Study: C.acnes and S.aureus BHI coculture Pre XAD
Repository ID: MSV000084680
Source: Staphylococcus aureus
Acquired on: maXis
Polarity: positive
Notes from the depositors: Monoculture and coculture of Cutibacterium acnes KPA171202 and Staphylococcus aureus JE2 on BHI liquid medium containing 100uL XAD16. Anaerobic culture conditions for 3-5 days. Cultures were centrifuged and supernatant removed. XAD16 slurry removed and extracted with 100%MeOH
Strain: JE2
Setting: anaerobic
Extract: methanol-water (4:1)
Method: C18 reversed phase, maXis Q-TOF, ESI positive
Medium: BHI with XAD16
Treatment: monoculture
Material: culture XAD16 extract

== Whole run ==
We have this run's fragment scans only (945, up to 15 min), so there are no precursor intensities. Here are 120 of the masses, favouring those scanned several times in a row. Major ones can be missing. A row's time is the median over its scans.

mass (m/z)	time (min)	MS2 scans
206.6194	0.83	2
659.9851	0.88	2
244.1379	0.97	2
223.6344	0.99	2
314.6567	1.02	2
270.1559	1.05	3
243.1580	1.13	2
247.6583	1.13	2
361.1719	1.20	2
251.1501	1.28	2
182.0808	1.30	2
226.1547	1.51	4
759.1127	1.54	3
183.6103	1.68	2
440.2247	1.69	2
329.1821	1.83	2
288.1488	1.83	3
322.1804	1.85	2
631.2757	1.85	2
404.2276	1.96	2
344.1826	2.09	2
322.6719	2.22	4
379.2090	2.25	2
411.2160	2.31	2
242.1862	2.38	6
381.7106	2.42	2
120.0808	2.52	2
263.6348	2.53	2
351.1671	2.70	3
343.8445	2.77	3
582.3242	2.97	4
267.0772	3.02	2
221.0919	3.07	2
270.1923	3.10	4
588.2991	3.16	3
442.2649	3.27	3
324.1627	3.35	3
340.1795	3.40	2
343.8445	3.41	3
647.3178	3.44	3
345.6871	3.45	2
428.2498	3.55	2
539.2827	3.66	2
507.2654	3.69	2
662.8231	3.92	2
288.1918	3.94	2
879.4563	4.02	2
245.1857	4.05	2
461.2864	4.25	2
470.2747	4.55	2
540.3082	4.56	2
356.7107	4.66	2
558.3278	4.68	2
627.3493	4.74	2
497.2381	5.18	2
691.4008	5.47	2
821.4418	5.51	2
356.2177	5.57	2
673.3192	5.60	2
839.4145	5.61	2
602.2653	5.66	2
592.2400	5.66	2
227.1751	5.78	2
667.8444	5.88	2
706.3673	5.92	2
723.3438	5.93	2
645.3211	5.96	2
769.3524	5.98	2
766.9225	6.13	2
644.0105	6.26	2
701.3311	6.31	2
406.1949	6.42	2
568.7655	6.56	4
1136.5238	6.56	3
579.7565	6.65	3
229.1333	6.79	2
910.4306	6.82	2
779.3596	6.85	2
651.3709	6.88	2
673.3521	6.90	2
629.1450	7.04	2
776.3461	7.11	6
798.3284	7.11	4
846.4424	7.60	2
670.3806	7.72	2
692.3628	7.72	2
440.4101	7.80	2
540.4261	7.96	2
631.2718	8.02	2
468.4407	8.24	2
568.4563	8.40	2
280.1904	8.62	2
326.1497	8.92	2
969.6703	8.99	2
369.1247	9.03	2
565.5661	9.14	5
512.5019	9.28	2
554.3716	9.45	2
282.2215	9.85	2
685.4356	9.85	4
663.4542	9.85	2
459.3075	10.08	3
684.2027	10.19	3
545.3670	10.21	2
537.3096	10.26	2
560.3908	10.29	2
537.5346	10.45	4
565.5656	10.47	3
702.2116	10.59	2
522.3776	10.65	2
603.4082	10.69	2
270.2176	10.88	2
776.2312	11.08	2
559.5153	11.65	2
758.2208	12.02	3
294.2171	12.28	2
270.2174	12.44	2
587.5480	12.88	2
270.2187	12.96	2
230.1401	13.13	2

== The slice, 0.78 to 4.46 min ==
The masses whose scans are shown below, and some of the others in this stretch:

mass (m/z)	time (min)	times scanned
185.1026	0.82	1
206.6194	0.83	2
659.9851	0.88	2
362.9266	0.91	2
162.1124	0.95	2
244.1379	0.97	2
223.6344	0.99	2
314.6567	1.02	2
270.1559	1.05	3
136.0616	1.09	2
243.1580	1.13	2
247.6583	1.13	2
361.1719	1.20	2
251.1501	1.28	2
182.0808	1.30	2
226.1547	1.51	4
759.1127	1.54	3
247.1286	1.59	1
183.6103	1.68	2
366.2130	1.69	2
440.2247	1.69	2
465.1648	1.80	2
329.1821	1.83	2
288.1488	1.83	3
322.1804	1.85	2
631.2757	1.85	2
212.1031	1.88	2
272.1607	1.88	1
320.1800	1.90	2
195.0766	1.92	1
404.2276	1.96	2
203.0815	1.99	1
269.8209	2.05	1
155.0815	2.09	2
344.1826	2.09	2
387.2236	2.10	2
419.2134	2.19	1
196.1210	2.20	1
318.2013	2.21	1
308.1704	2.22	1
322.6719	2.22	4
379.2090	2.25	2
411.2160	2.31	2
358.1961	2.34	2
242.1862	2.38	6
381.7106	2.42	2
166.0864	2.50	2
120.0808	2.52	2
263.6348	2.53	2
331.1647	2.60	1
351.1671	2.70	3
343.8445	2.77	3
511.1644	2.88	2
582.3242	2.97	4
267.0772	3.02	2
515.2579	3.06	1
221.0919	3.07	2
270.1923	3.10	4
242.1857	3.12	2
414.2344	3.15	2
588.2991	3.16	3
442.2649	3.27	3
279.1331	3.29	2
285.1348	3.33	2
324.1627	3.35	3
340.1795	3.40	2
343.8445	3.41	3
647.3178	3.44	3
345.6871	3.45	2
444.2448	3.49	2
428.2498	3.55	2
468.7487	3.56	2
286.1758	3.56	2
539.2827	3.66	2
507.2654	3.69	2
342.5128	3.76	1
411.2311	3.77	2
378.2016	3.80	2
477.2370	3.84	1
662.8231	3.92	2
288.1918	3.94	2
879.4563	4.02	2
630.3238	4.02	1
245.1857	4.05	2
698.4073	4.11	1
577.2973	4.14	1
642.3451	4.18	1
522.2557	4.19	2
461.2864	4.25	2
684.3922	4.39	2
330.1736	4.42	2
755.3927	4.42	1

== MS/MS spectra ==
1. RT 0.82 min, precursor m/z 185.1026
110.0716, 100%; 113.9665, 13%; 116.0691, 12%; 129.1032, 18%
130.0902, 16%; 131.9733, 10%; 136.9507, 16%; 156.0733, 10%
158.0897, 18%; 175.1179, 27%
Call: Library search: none. No confident formula. Losses from the precursor: C2H5NO2 to 110.0716.

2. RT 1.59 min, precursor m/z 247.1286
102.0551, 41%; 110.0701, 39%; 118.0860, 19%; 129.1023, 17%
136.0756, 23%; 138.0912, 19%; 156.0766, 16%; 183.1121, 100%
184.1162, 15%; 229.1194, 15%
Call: Likely formula C10H18N2O5 ([M+H]+, ion C10H19N2O5+). (p = 0.92). Likely class: Carboxylic acids and derivatives.
Peak assignments: 229.1194 C10H17N2O4+ loss of H2O; 183.1121 C9H15N2O2+ loss of CH2O2 + H2O; 138.0912 C8H12NO+; 136.0756 C8H10NO+; 129.1023 C6H13N2O+; 118.0860 C5H12NO2+; 102.0551 C4H8NO2+
Ranked candidates for C10H18N2O5 [M+H]+: H-glu-val-oh, CC(C)C(NC(=O)C(N)CCC(=O)O)C(=O)O, p=0.19; gamma-glutamylvaline, CC(C)C(NC(=O)CCC(N)C(=O)O)C(=O)O, p=0.03; something else, p=0.78

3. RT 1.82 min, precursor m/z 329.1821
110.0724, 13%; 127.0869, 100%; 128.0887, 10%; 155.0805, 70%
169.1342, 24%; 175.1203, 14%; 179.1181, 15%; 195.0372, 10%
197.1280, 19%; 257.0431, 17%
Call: Ion formula probably C14H25N4O5+. (p = 0.59).
Peak assignments: 197.1280 C10H17N2O2+; 179.1181 C10H15N2O+; 169.1342 C9H17N2O+; 155.0805 C7H11N2O2+; 127.0869 C6H11N2O+

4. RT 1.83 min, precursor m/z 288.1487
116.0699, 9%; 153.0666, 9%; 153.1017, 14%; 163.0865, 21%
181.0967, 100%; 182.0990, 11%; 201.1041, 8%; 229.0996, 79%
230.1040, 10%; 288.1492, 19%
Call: Likely formula C11H21N5O2S ([M+H]+, ion C11H22N5O2S+). (p = 0.90).
Peak assignments: 288.1492 C11H22N5O2S+ precursor; 229.0996 C10H17N2O2S+ loss of CH5N3; 181.0967 C9H13N2O2+; 163.0865 C9H11N2O+; 153.1017 C8H13N2O+; 153.0666 C7H9N2O2+; 116.0699 C5H10NO2+
Ranked candidates for C11H21N5O2S [M+H]+: CSCCC1NC(=O)C(CCCNC(=N)N)NC1=O (in silico), p=0.20; something else, p=0.80

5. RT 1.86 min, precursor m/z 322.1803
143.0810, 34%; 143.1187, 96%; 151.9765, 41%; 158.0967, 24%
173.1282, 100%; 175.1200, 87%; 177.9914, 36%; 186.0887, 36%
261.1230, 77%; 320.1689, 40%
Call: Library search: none. No confident formula. By mass alone: 158.0967 C11H12N+, 143.1187 C7H15N2O+, 143.0810 C6H11N2O2+.

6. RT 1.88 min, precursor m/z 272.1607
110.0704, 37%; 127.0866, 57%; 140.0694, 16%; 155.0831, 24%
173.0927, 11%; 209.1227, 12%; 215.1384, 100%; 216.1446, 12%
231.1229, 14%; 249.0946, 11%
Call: Ion formula probably C12H22N3O4+. (p = 0.53).
Peak assignments: 215.1384 C10H19N2O3+ loss of C2H3NO; 173.0927 C7H13N2O3+ loss of C5H9NO; 127.0866 C6H11N2O+; 110.0704 C5H8N3+
Ranked candidates for C12H21N3O4 [M+H]+: Gly-Pro-Val, CC(C)C(NC(=O)C1CCCN1C(=O)CN)C(=O)O, p=0.19; something else, p=0.81

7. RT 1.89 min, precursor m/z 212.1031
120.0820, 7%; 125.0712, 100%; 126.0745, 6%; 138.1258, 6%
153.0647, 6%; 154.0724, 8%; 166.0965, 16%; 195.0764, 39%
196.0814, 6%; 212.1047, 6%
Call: Likely formula C9H13N3O3 ([M+H]+, ion C9H14N3O3+). (p = 0.90). Likely class: Carboxylic acids and derivatives. A better scan would help confirm this.
Peak assignments: 212.1047 C9H14N3O3+ precursor; 195.0764 C9H11N2O3+ loss of NH3; 166.0965 C8H12N3O+ loss of CH2O2; 125.0712 C6H9N2O+ loss of C3H5NO2

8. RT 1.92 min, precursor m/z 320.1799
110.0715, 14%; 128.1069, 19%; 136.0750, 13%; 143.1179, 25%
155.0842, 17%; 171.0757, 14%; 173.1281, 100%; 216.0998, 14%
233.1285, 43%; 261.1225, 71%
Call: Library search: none. No confident formula. By mass alone: 171.0757 C7H11N2O3+, 143.1179 C7H15N2O+, 128.1069 C7H14NO+.

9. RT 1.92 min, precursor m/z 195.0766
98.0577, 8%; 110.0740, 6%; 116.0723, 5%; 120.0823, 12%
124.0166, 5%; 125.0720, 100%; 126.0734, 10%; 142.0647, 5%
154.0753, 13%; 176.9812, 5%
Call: Elutes with scan 7, and together they fit one molecule, C9H13N3O3, as [M+H]+ there and [M+H-NH3]+ here. That would make the ion C9H11N2O3+.

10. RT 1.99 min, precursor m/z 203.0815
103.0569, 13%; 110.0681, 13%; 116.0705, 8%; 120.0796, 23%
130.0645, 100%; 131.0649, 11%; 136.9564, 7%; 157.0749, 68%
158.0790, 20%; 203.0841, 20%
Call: The ion is C11H11N2O2+. A better scan would help confirm this.

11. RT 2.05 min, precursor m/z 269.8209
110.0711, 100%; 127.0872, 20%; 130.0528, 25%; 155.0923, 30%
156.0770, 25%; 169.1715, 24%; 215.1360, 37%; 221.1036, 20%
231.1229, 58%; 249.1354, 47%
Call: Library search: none. No confident formula.

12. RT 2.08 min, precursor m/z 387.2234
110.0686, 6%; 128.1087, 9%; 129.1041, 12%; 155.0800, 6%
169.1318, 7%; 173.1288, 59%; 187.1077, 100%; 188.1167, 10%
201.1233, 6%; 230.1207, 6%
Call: Ion formula probably C17H31N4O6+. (p = 0.56).
Peak assignments: 201.1233 C9H17N2O3+; 187.1077 C8H15N2O3+; 173.1288 C8H17N2O2+

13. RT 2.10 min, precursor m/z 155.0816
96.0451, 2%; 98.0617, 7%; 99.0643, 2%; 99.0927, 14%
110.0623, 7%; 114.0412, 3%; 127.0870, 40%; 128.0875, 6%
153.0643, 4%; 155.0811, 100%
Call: Tentatively Cyclo-prolylglycine, O=C1NCC(=O)N2CCCC12 or a related isomer (C7H10N2O2, [M+H]+). (p = 0.63). Likely class: Carboxylic acids and derivatives. A better scan would help confirm this.
Peak assignments: 155.0811 C7H11N2O2+ precursor; 127.0870 C6H11N2O+ loss of CO; 96.0451 C5H6NO+ loss of C2H5NO

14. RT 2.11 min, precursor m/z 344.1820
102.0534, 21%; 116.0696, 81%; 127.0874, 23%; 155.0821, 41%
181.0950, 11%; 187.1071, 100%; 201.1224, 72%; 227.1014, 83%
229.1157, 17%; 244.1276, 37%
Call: Ion formula probably C15H26N3O6+. (p = 0.87).
Peak assignments: 244.1276 C10H18N3O4+; 227.1014 C10H15N2O4+; 201.1224 C9H17N2O3+; 187.1071 C8H15N2O3+; 155.0821 C7H11N2O2+; 127.0874 C6H11N2O+; 116.0696 C5H10NO2+

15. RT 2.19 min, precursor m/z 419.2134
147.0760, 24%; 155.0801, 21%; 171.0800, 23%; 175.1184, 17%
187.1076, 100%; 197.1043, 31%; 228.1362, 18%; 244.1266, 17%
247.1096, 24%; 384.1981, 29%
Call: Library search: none. No confident formula. By mass alone: 147.0760 C5H11N2O3+.

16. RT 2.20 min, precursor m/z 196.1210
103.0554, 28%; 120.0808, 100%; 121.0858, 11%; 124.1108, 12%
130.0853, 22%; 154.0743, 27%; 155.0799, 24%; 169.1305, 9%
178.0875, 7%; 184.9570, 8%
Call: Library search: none. No confident formula. Losses from the precursor: C3H6 to 154.0743. By mass alone: 120.0808 C8H10N+. Often a marker: 120.0808 (phenylalanine immonium); isomers are possible.

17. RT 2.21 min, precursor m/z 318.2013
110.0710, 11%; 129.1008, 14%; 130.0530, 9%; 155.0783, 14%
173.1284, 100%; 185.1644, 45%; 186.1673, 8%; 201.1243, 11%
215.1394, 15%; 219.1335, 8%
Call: Likely formula C14H27N3O5 ([M+H]+, ion C14H28N3O5+). (p = 0.72).
Peak assignments: 219.1335 C9H19N2O4+ loss of C5H9NO; 215.1394 C10H19N2O3+; 201.1243 C9H17N2O3+; 185.1644 C10H21N2O+; 173.1284 C8H17N2O2+; 110.0710 C5H8N3+
Ranked candidates for C14H27N3O5 [M+H]+: Ser-Leu-Val, CC(C)CC(NC(=O)C(N)CO)C(=O)NC(C(=O)O)C(C)C, p=0.14; Thr-Val-Val, CC(C)C(NC(=O)C(NC(=O)C(N)C(C)O)C(C)C)C(=O)O, p=0.05; Ser-Ile-Val, CCC(C)C(NC(=O)C(N)CO)C(=O)NC(C(=O)O)C(C)C, p=0.05; Val-Leu-Ser, CC(C)CC(NC(=O)C(N)C(C)C)C(=O)NC(CO)C(=O)O, p=0.04; something else, p=0.72

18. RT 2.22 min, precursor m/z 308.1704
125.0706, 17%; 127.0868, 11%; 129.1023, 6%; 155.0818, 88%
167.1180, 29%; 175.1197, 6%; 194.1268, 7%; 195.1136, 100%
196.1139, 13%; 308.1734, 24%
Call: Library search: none. No confident formula. By mass alone: 167.1180 C9H15N2O+, 129.1023 C6H13N2O+, 127.0868 C6H11N2O+.

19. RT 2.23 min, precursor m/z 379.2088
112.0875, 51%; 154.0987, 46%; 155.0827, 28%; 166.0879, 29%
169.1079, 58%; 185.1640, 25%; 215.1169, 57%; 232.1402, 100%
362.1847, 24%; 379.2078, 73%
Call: Tentatively Arg-Gly-Phe, NC(N)=NCCCC(N)C(=O)NCC(=O)NC(Cc1ccccc1)C(=O)O or a related isomer (C17H26N6O4, [M+H]+). (p = 0.68).
Peak assignments: 379.2078 C17H27N6O4+ precursor; 232.1402 C8H18N5O3+; 215.1169 C13H15N2O+; 185.1640 C10H21N2O+; 169.1079 C7H13N4O+; 112.0875 C5H10N3+

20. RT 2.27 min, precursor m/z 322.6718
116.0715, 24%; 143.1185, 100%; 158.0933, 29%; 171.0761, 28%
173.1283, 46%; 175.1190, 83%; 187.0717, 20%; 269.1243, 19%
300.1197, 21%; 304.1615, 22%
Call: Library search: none. No confident formula.

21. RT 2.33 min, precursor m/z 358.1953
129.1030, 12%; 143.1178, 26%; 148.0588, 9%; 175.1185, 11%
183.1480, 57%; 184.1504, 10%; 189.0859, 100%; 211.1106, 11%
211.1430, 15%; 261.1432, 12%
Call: Likely formula C16H27N3O6 ([M+H]+, ion C16H28N3O6+). A better scan would help confirm this. (p = 0.80).
Peak assignments: 261.1432 C11H21N2O5+ loss of C5H7NO; 211.1430 C11H19N2O2+; 189.0859 C7H13N2O4+; 183.1480 C10H19N2O+; 143.1178 C7H15N2O+; 129.1030 C6H13N2O+

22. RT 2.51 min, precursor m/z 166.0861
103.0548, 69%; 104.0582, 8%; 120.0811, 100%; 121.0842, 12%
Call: The ion is C9H12NO2+. (p = 1.00).
Peak assignments: 120.0811 C8H10N+ loss of CH2O2; 103.0548 C8H7+ loss of CH5NO2

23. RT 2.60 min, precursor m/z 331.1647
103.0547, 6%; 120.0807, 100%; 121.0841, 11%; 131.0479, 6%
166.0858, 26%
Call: The ion is C18H23N2O4+. (p = 1.00). Likely class: Carboxylic acids and derivatives.
Peak assignments: 166.0858 C9H12NO2+; 120.0807 C8H10N+; 103.0547 C8H7+

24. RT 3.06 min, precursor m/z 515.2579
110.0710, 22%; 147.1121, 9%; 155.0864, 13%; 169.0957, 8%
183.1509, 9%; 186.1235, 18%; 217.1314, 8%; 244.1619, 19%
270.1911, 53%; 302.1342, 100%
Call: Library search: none. No confident formula. By mass alone: 147.1121 C6H15N2O2+, 110.0710 C5H8N3+. Often a marker: 110.0710 (histidine immonium); isomers are possible.

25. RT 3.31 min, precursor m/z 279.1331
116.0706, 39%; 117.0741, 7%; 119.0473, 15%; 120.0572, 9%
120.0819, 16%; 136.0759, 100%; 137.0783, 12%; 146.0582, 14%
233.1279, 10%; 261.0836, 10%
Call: Likely formula C14H18N2O4 ([M+H]+, ion C14H19N2O4+). (p = 0.92).
Peak assignments: 233.1279 C13H17N2O2+ loss of CH2O2; 136.0759 C8H10NO+; 116.0706 C5H10NO2+

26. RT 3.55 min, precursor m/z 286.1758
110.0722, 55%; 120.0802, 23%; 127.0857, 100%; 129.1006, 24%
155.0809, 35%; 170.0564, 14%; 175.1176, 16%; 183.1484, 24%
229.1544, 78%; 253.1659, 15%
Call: Likely formula C13H23N3O4 ([M+H]+, ion C13H24N3O4+). (p = 0.97).
Peak assignments: 229.1544 C11H21N2O3+ loss of C2H3NO; 183.1484 C10H19N2O+; 170.0564 C6H8N3O3+; 155.0809 C7H11N2O2+; 127.0857 C6H11N2O+; 120.0802 C8H10N+
Ranked candidates for C13H23N3O4 [M+H]+: Gly-Pro-Ile, CCC(C)C(NC(=O)C1CCCN1C(=O)CN)C(=O)O, p=0.14; Gly-Pro-Leu, CC(C)CC(NC(=O)C1CCCN1C(=O)CN)C(=O)O, p=0.08; something else, p=0.78

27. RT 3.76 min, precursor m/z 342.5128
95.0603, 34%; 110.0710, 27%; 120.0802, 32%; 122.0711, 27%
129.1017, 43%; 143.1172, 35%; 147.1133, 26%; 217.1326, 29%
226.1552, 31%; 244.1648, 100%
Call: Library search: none. No confident formula. By mass alone: 122.0711 C6H8N3+, 120.0802 C8H10N+, 110.0710 C5H8N3+, 95.0603 C5H7N2+. Often a marker: 120.0802 (phenylalanine immonium), 110.0710 (histidine immonium); isomers are possible.

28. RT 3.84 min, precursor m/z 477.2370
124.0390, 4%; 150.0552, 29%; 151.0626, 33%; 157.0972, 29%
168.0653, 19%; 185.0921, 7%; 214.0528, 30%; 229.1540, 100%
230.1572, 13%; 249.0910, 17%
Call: Likely formula C20H36N4O7S ([M+H]+, ion C20H37N4O7S+). (p = 0.90).
Peak assignments: 229.1540 C11H21N2O3+; 214.0528 C9H12NO3S+; 185.0921 C8H13N2O3+; 168.0653 C8H10NO3+; 157.0972 C7H13N2O2+; 151.0626 C8H9NO2+•; 150.0552 C8H8NO2+; 124.0390 C6H6NO2+
Ranked candidates for C20H36N4O7S [M+H]+: CCC(C)C(NC(=O)C1CCCN1C(=O)C(CCS(C)=O)NC(=O)C(N)C(C)O)C(=O)O (in silico), p=0.08; CC(C)CC(NC(=O)C1CCCN1C(=O)C(CCS(C)=O)NC(=O)C(N)C(C)O)C(=O)O (in silico), p=0.03; something else, p=0.89

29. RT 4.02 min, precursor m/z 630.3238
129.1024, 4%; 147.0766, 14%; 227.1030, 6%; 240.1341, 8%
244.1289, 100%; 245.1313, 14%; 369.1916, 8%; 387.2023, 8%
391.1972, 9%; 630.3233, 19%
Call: Likely formula C30H43N7O8 ([M+H]+, ion C30H44N7O8+). (p = 0.99). Likely class: Polypeptides.
Peak assignments: 630.3233 C30H44N7O8+ precursor; 391.1972 C19H27N4O5+; 244.1289 C10H18N3O4+; 240.1341 C11H18N3O3+; 147.0766 C5H11N2O3+; 129.1024 C6H13N2O+
Ranked candidates for C30H43N7O8 [M+H]+: NCCCCC(NC(=O)C1CCC(=O)N1)C(=O)NC(Cc1ccccc1)C(=O)N1CCCC1C(=O)NC(CCC(N)=O)C(=O)O (in silico), p=0.23; something else, p=0.77

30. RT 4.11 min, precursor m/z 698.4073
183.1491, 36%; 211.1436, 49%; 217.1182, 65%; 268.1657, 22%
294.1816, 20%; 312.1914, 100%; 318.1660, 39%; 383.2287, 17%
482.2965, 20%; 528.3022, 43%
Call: Likely formula C32H55N7O10 ([M+H]+, ion C32H56N7O10+). (p = 0.99).
Peak assignments: 528.3022 C24H42N5O8+; 294.1816 C15H24N3O3+; 268.1657 C13H22N3O3+; 217.1182 C9H17N2O4+; 211.1436 C11H19N2O2+; 183.1491 C10H19N2O+

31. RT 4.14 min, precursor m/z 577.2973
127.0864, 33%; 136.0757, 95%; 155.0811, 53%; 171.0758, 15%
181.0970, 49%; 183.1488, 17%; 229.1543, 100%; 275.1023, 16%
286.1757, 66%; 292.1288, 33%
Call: Likely formula C27H40N6O8 ([M+H]+, ion C27H41N6O8+). (p = 0.99). Likely class: Polypeptides.
Peak assignments: 292.1288 C14H18N3O4+; 286.1757 C13H24N3O4+; 229.1543 C11H21N2O3+; 183.1488 C10H19N2O+; 181.0970 C9H13N2O2+; 171.0758 C7H11N2O3+; 155.0811 C7H11N2O2+; 136.0757 C8H10NO+; 127.0864 C6H11N2O+

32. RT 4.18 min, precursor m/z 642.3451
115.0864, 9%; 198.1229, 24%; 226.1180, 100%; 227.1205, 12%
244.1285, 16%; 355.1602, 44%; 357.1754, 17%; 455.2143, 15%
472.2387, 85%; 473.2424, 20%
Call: Likely formula C28H47N7O10 ([M+H]+, ion C28H48N7O10+). (p = 0.97).
Peak assignments: 472.2387 C20H34N5O8+; 455.2143 C20H31N4O8+; 244.1285 C10H18N3O4+; 226.1180 C10H16N3O3+; 198.1229 C9H16N3O2+; 115.0864 C5H11N2O+

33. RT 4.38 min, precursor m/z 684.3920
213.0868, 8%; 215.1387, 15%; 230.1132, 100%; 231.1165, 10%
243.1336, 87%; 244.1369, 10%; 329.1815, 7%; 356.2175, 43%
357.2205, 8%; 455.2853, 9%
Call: Likely formula C31H53N7O10 ([M+H]+, ion C31H54N7O10+). (p = 0.94).
Peak assignments: 243.1336 C11H19N2O4+; 230.1132 C9H16N3O4+; 215.1387 C10H19N2O3+; 213.0868 C9H13N2O4+

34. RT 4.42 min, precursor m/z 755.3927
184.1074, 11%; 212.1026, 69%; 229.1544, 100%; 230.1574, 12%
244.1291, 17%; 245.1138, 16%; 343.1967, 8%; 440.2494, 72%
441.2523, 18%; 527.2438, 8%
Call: Likely formula C33H54N8O12 ([M+H]+, ion C33H55N8O12+). (p = 0.98).
Peak assignments: 229.1544 C11H21N2O3+; 212.1026 C9H14N3O3+; 184.1074 C8H14N3O2+

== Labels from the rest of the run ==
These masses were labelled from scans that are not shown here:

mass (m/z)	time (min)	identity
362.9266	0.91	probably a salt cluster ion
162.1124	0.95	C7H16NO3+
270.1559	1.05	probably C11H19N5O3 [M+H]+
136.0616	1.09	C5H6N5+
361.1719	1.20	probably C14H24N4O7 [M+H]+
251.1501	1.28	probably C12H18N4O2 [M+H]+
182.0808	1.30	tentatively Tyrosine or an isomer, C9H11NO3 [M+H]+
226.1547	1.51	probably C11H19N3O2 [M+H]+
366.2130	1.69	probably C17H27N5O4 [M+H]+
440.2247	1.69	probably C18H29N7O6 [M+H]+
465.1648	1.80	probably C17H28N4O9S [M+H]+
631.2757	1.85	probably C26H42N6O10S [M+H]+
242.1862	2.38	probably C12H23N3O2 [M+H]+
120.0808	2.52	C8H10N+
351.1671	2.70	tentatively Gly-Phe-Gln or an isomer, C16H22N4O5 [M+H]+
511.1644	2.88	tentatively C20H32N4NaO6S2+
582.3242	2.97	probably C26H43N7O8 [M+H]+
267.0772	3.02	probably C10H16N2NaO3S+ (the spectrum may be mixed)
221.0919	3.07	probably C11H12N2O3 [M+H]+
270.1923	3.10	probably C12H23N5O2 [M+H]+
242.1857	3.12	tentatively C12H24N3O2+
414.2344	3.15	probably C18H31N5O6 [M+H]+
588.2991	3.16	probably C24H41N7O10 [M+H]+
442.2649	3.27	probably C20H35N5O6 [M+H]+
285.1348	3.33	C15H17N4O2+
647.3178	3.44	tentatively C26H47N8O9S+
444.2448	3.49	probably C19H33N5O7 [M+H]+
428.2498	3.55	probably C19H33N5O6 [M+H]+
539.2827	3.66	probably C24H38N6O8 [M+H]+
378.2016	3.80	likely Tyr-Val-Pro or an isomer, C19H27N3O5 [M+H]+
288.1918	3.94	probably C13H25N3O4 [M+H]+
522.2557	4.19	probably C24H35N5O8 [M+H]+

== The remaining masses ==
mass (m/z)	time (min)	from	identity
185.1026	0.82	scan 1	unassigned
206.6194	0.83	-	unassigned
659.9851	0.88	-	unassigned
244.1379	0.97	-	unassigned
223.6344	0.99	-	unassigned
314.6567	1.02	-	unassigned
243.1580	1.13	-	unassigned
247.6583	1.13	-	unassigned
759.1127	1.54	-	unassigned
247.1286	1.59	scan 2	probably C10H18N2O5 [M+H]+
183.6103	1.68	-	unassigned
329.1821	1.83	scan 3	tentatively C14H25N4O5+
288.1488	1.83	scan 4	probably C11H21N5O2S [M+H]+
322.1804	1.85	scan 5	unassigned
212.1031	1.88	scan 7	probably C9H13N3O3 [M+H]+
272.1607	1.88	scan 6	tentatively C12H22N3O4+
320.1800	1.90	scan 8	unassigned
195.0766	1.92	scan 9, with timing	probably [M+H-NH3]+ of the molecule that gives 212.1031 (C9H13N3O3)
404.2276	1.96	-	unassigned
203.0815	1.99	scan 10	probably C11H11N2O2+
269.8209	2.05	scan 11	unassigned
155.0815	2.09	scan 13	tentatively Cyclo-prolylglycine or an isomer, C7H10N2O2 [M+H]+
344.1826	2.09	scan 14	tentatively C15H26N3O6+
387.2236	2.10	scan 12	tentatively C17H31N4O6+
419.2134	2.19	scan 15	unassigned
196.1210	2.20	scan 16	unassigned
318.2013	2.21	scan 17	probably C14H27N3O5 [M+H]+
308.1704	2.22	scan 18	unassigned
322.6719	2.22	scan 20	unassigned
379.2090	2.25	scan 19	tentatively Arg-Gly-Phe or an isomer, C17H26N6O4 [M+H]+
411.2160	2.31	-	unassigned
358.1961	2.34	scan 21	probably C16H27N3O6 [M+H]+
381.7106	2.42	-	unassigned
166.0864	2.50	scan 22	C9H12NO2+
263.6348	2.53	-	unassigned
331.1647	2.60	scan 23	C18H23N2O4+
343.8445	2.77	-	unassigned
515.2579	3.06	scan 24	unassigned
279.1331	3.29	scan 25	probably C14H18N2O4 [M+H]+
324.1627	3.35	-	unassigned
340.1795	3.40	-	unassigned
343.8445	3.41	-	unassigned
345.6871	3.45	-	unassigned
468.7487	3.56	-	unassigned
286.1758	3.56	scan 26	probably C13H23N3O4 [M+H]+
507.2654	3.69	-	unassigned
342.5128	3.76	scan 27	unassigned
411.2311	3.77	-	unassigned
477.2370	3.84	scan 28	probably C20H36N4O7S [M+H]+
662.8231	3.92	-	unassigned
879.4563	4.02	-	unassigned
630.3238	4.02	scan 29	probably C30H43N7O8 [M+H]+
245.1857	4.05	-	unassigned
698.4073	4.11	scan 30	probably C32H55N7O10 [M+H]+
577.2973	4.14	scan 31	probably C27H40N6O8 [M+H]+
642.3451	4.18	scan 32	probably C28H47N7O10 [M+H]+
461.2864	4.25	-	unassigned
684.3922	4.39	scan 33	probably C31H53N7O10 [M+H]+
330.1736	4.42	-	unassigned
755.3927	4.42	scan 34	probably C33H54N8O12 [M+H]+

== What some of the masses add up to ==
- At 1.88 min, 2 masses probably come from one molecule, C9H13N3O3: 212.1031 [M+H]+ and 195.0766 [M+H-NH3]+.